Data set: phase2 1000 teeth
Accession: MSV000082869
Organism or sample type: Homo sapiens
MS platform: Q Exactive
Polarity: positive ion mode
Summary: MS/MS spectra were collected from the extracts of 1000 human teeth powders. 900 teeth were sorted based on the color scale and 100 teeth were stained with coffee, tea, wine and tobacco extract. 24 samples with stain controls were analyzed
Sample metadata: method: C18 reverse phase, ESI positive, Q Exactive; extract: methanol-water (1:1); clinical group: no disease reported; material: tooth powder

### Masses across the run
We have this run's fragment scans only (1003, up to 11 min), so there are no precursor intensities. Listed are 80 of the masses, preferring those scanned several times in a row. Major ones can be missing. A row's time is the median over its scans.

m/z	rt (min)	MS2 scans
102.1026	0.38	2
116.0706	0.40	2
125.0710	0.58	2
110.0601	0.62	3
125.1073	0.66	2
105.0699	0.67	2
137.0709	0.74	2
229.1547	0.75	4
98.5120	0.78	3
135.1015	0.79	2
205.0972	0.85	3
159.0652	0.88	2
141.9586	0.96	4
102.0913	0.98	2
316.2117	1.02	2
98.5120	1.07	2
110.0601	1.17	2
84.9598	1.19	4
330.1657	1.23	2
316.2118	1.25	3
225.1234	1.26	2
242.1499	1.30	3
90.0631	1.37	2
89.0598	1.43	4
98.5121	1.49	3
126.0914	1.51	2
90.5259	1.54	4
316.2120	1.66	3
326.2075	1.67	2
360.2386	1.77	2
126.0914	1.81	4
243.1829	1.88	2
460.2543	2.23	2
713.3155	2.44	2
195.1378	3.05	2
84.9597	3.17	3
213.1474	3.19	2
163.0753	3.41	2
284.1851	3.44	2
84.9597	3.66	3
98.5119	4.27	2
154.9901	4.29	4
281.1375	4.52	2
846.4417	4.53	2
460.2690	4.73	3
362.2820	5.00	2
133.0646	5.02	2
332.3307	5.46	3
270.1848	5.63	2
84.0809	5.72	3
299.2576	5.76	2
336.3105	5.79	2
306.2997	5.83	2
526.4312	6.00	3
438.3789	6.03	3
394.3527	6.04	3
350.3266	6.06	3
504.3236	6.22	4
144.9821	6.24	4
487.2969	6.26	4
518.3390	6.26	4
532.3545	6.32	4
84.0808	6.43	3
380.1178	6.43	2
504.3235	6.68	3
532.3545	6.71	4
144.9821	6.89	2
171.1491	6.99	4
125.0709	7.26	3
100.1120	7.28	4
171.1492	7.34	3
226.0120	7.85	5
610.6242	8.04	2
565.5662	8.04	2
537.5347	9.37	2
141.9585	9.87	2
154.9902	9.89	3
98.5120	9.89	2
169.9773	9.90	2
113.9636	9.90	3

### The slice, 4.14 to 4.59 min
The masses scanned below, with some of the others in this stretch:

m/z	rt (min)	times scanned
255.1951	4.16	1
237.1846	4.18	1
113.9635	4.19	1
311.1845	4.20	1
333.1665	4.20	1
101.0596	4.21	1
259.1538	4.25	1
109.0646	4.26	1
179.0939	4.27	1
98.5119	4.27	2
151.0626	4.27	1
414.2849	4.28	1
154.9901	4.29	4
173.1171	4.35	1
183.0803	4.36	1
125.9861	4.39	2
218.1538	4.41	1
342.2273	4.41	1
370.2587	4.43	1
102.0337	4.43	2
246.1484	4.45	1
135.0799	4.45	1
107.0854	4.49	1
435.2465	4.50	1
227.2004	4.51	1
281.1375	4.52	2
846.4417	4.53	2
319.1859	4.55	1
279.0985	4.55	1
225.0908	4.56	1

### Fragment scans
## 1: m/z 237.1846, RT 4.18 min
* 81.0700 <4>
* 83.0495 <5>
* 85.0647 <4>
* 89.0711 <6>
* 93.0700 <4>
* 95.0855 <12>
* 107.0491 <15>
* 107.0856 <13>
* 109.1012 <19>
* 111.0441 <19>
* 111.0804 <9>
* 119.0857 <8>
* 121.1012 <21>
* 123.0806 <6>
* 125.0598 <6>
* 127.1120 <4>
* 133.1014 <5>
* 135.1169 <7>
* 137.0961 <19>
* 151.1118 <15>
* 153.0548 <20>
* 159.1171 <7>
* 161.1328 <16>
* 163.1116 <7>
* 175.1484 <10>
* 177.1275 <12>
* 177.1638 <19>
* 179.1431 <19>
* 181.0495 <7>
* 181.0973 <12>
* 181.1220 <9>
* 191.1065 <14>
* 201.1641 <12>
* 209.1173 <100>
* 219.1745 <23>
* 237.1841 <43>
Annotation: Ion C15H25O2+, likely [M+H]+ of C15H24O2; structure open. Estimated probability 0.81.
Assigned peaks:
- 81.0700: C6H9+
- 83.0495: C5H7O+
- 85.0647: C5H9O+
- 93.0700: C7H9+
- 95.0855: C7H11+
- 107.0491: C7H7O+
- 107.0856: C8H11+
- 109.1012: C8H13+
- 111.0441: C6H7O2+
- 111.0804: C7H11O+
- 119.0857: C9H11+
- 121.1012: C9H13+
- 123.0806: C8H11O+
- 125.0598: C7H9O2+
- 127.1120: C8H15O+
- 133.1014: C10H13+
- 135.1169: C10H15+
- 137.0961: C9H13O+
- 151.1118: C10H15O+
- 159.1171: C12H15+
- 161.1328: C12H17+
- 163.1116: C11H15O+
- 175.1484: C13H19+
- 177.1275: C12H17O+
- 177.1638: C13H21+
- 179.1431: C12H19O+
- 181.1220: C11H17O2+
- 201.1641: C15H21+
- 219.1745: C15H23O+
- 237.1841: C15H25O2+ precursor
Chance of each structure for C15H24O2 [M+H]+:
- Isoacoron, CC1CCC2(CC1=O)C(C)CC(=O)C2C(C)C: 0.14
- other: 0.86

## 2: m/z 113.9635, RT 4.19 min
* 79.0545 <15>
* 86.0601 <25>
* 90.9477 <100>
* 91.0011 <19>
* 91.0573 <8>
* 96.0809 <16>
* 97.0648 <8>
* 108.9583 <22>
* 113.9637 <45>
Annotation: Not annotated.

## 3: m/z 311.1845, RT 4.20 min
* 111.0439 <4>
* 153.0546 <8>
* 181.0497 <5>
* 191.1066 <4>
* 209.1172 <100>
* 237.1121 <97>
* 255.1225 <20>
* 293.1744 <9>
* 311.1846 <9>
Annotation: Ion C17H27O5+, likely [M+H]+ of C17H26O5; structure open. Estimated probability 0.83.
Assigned peaks:
- 153.0546: C8H9O3+
- 181.0497: C9H9O4+
- 191.1066: C12H15O2+
- 209.1172: C12H17O3+
- 237.1121: C13H17O4+
- 255.1225: C13H19O5+
- 293.1744: C17H25O4+
- 311.1846: C17H27O5+ precursor

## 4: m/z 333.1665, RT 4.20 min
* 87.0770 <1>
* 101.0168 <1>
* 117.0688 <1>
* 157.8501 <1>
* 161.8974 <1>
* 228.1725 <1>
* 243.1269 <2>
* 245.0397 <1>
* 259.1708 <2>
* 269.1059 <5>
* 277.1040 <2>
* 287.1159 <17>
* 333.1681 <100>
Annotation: Appears at about the same time as scan 3, and together they fit one molecule, C17H26O5, as [M+H]+ there and [M+Na]+ here. That would make the ion C17H26NaO5+.

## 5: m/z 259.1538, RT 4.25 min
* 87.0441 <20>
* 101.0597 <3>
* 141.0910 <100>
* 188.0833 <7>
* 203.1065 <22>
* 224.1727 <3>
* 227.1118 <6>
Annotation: Ion formula probably C13H23O5+. Another ion of the same compound would help confirm this. Estimated probability 0.74.
Assigned peaks:
- 87.0441: C4H7O2+
- 141.0910: C8H13O2+

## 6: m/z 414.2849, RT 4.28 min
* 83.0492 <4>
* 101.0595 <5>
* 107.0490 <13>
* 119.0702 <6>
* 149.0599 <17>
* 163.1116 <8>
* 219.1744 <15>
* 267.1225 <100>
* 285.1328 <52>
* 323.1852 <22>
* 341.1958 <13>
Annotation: Ion formula C22H40NO6+; adduct and structure open. Some main peaks are unassigned, so the spectrum may be mixed.

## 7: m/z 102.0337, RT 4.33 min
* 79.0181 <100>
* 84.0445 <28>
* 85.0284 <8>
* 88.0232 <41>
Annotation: Unknown.

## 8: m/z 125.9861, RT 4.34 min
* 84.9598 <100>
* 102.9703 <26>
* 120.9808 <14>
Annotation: Probably not a sample metabolite as such: calcium adduct ion, CaC3H4NO2+. Estimated probability 0.65.

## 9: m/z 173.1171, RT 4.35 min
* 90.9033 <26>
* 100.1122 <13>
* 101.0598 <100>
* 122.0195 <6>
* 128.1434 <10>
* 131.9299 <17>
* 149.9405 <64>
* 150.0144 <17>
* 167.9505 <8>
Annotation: Ion formula C9H17O3+; adduct and structure open. A better scan would help confirm this. Some main peaks are unassigned, so the spectrum may be mixed.

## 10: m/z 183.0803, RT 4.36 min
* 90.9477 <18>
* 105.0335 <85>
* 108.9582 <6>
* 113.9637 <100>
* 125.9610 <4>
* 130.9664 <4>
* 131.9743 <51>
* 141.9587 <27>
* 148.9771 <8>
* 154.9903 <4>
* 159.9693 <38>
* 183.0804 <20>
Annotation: Ion formula probably C13H11O+. Some main peaks are unassigned, so the spectrum may be mixed.

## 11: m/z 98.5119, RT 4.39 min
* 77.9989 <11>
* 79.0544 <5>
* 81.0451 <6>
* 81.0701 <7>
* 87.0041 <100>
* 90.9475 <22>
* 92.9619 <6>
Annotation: No confident match or formula.

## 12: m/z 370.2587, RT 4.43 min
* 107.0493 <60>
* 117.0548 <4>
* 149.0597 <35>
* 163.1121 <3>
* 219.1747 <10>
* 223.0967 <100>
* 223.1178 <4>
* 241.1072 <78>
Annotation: Ion formula C20H36NO5+; adduct and structure open. Estimated probability 0.98.
Assigned peaks:
- 107.0493: C7H7O+
- 117.0548: C5H9O3+
- 149.0597: C9H9O2+
- 219.1747: C15H23O+
- 241.1072: C12H17O5+

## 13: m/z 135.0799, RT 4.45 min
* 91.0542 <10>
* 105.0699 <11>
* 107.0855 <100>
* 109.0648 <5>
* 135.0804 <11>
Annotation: Ion C9H11O+, likely [M+H]+ of C9H10O; structure open. Estimated probability 0.88.
Assigned peaks:
- 91.0542: C7H7+
- 105.0699: C8H9+
- 107.0855: C8H11+
- 109.0648: C7H9O+
- 135.0804: C9H11O+ precursor
Chance of each structure for C9H10O [M+H]+:
- 3,4-Dimethylbenzaldehyde, Cc1ccc(C=O)cc1C: 0.15
- 2,4-Dimethylbenzaldehyde, Cc1ccc(C=O)c(C)c1: 0.07
- 3,5-Dimethylbenzaldehyde, Cc1cc(C)cc(C=O)c1: 0.04
- other: 0.74

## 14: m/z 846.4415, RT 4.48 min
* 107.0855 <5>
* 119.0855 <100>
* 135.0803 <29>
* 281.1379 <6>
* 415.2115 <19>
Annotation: Tentatively Dimethyldibenzylidene sorbitol, Cc1ccc(C2OC3COC(c4ccc(C)c(C)c4)OC3C(C(O)CO)O2)cc1C or a related isomer (C24H30O6, [2M+NH4]+). Another ion of the same compound would help confirm this. Estimated probability 0.52.
Assigned peaks:
- 107.0855: C8H11+
- 119.0855: C9H11+
- 135.0803: C9H11O+
- 281.1379: C15H21O5+
- 415.2115: C24H31O6+

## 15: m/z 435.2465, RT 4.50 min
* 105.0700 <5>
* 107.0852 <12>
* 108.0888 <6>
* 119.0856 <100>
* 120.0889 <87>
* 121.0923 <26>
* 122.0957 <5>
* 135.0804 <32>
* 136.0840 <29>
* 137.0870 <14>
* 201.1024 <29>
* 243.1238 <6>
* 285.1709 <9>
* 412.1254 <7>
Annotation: Fragments with one fitting formula: 135.0804 C9H11O+, 119.0856 C9H11+, 107.0852 C8H11+.

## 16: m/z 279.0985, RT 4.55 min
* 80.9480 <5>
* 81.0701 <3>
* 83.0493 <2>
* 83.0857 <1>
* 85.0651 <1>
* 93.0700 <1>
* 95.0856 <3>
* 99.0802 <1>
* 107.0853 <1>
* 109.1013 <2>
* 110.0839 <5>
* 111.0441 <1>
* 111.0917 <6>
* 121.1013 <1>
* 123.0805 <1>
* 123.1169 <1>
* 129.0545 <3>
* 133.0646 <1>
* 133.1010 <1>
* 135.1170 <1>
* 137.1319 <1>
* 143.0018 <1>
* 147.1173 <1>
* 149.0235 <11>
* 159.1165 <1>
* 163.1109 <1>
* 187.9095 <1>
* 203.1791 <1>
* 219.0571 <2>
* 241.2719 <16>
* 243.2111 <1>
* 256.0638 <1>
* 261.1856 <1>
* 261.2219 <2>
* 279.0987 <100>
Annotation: Fragments with one fitting formula: 137.1319 C10H17+, 135.1170 C10H15+, 133.1010 C10H13+, 129.0545 C6H9O3+, 123.0805 C8H11O+, 121.1013 C9H13+, 111.0917 C6H11N2+, 109.1013 C8H13+, 107.0853 C8H11+, 95.0856 C7H11+, 83.0493 C5H7O+, 81.0701 C6H9+.

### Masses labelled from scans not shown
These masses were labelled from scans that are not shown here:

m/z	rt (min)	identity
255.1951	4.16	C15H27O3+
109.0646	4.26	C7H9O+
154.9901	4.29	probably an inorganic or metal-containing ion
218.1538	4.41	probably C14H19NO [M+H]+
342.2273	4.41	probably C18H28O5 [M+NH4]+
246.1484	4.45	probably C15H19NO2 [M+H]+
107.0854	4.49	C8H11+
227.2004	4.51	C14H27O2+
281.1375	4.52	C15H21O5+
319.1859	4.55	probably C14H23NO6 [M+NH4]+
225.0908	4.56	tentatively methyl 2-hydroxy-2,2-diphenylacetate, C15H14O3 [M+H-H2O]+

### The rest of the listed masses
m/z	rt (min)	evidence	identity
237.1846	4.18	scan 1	probably C15H24O2 [M+H]+
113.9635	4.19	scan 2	unknown
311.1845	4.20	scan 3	probably C17H26O5 [M+H]+
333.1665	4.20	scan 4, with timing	probably [M+Na]+ of the molecule that gives 311.1845 (C17H26O5)
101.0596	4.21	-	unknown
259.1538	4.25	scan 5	tentatively C13H23O5+
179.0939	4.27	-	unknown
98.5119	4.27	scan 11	unknown
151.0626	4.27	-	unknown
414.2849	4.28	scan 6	probably C22H40NO6+ (the spectrum may be mixed)
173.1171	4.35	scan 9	probably C9H17O3+ (the spectrum may be mixed)
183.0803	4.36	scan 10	tentatively C13H11O+ (the spectrum may be mixed)
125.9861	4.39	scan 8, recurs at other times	probably a calcium adduct ion (perhaps background, or a peak's tail)
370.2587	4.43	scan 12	C20H36NO5+
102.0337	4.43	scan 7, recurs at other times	unknown (perhaps background, or a peak's tail)
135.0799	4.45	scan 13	probably C9H10O [M+H]+
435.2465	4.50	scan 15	unknown
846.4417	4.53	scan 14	tentatively Dimethyldibenzylidene sorbitol or an isomer, C24H30O6 [2M+NH4]+
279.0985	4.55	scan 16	unknown

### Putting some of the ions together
- At 4.20 min, 2 masses probably come from one molecule, C17H26O5: 311.1845 [M+H]+ and 333.1665 [M+Na]+.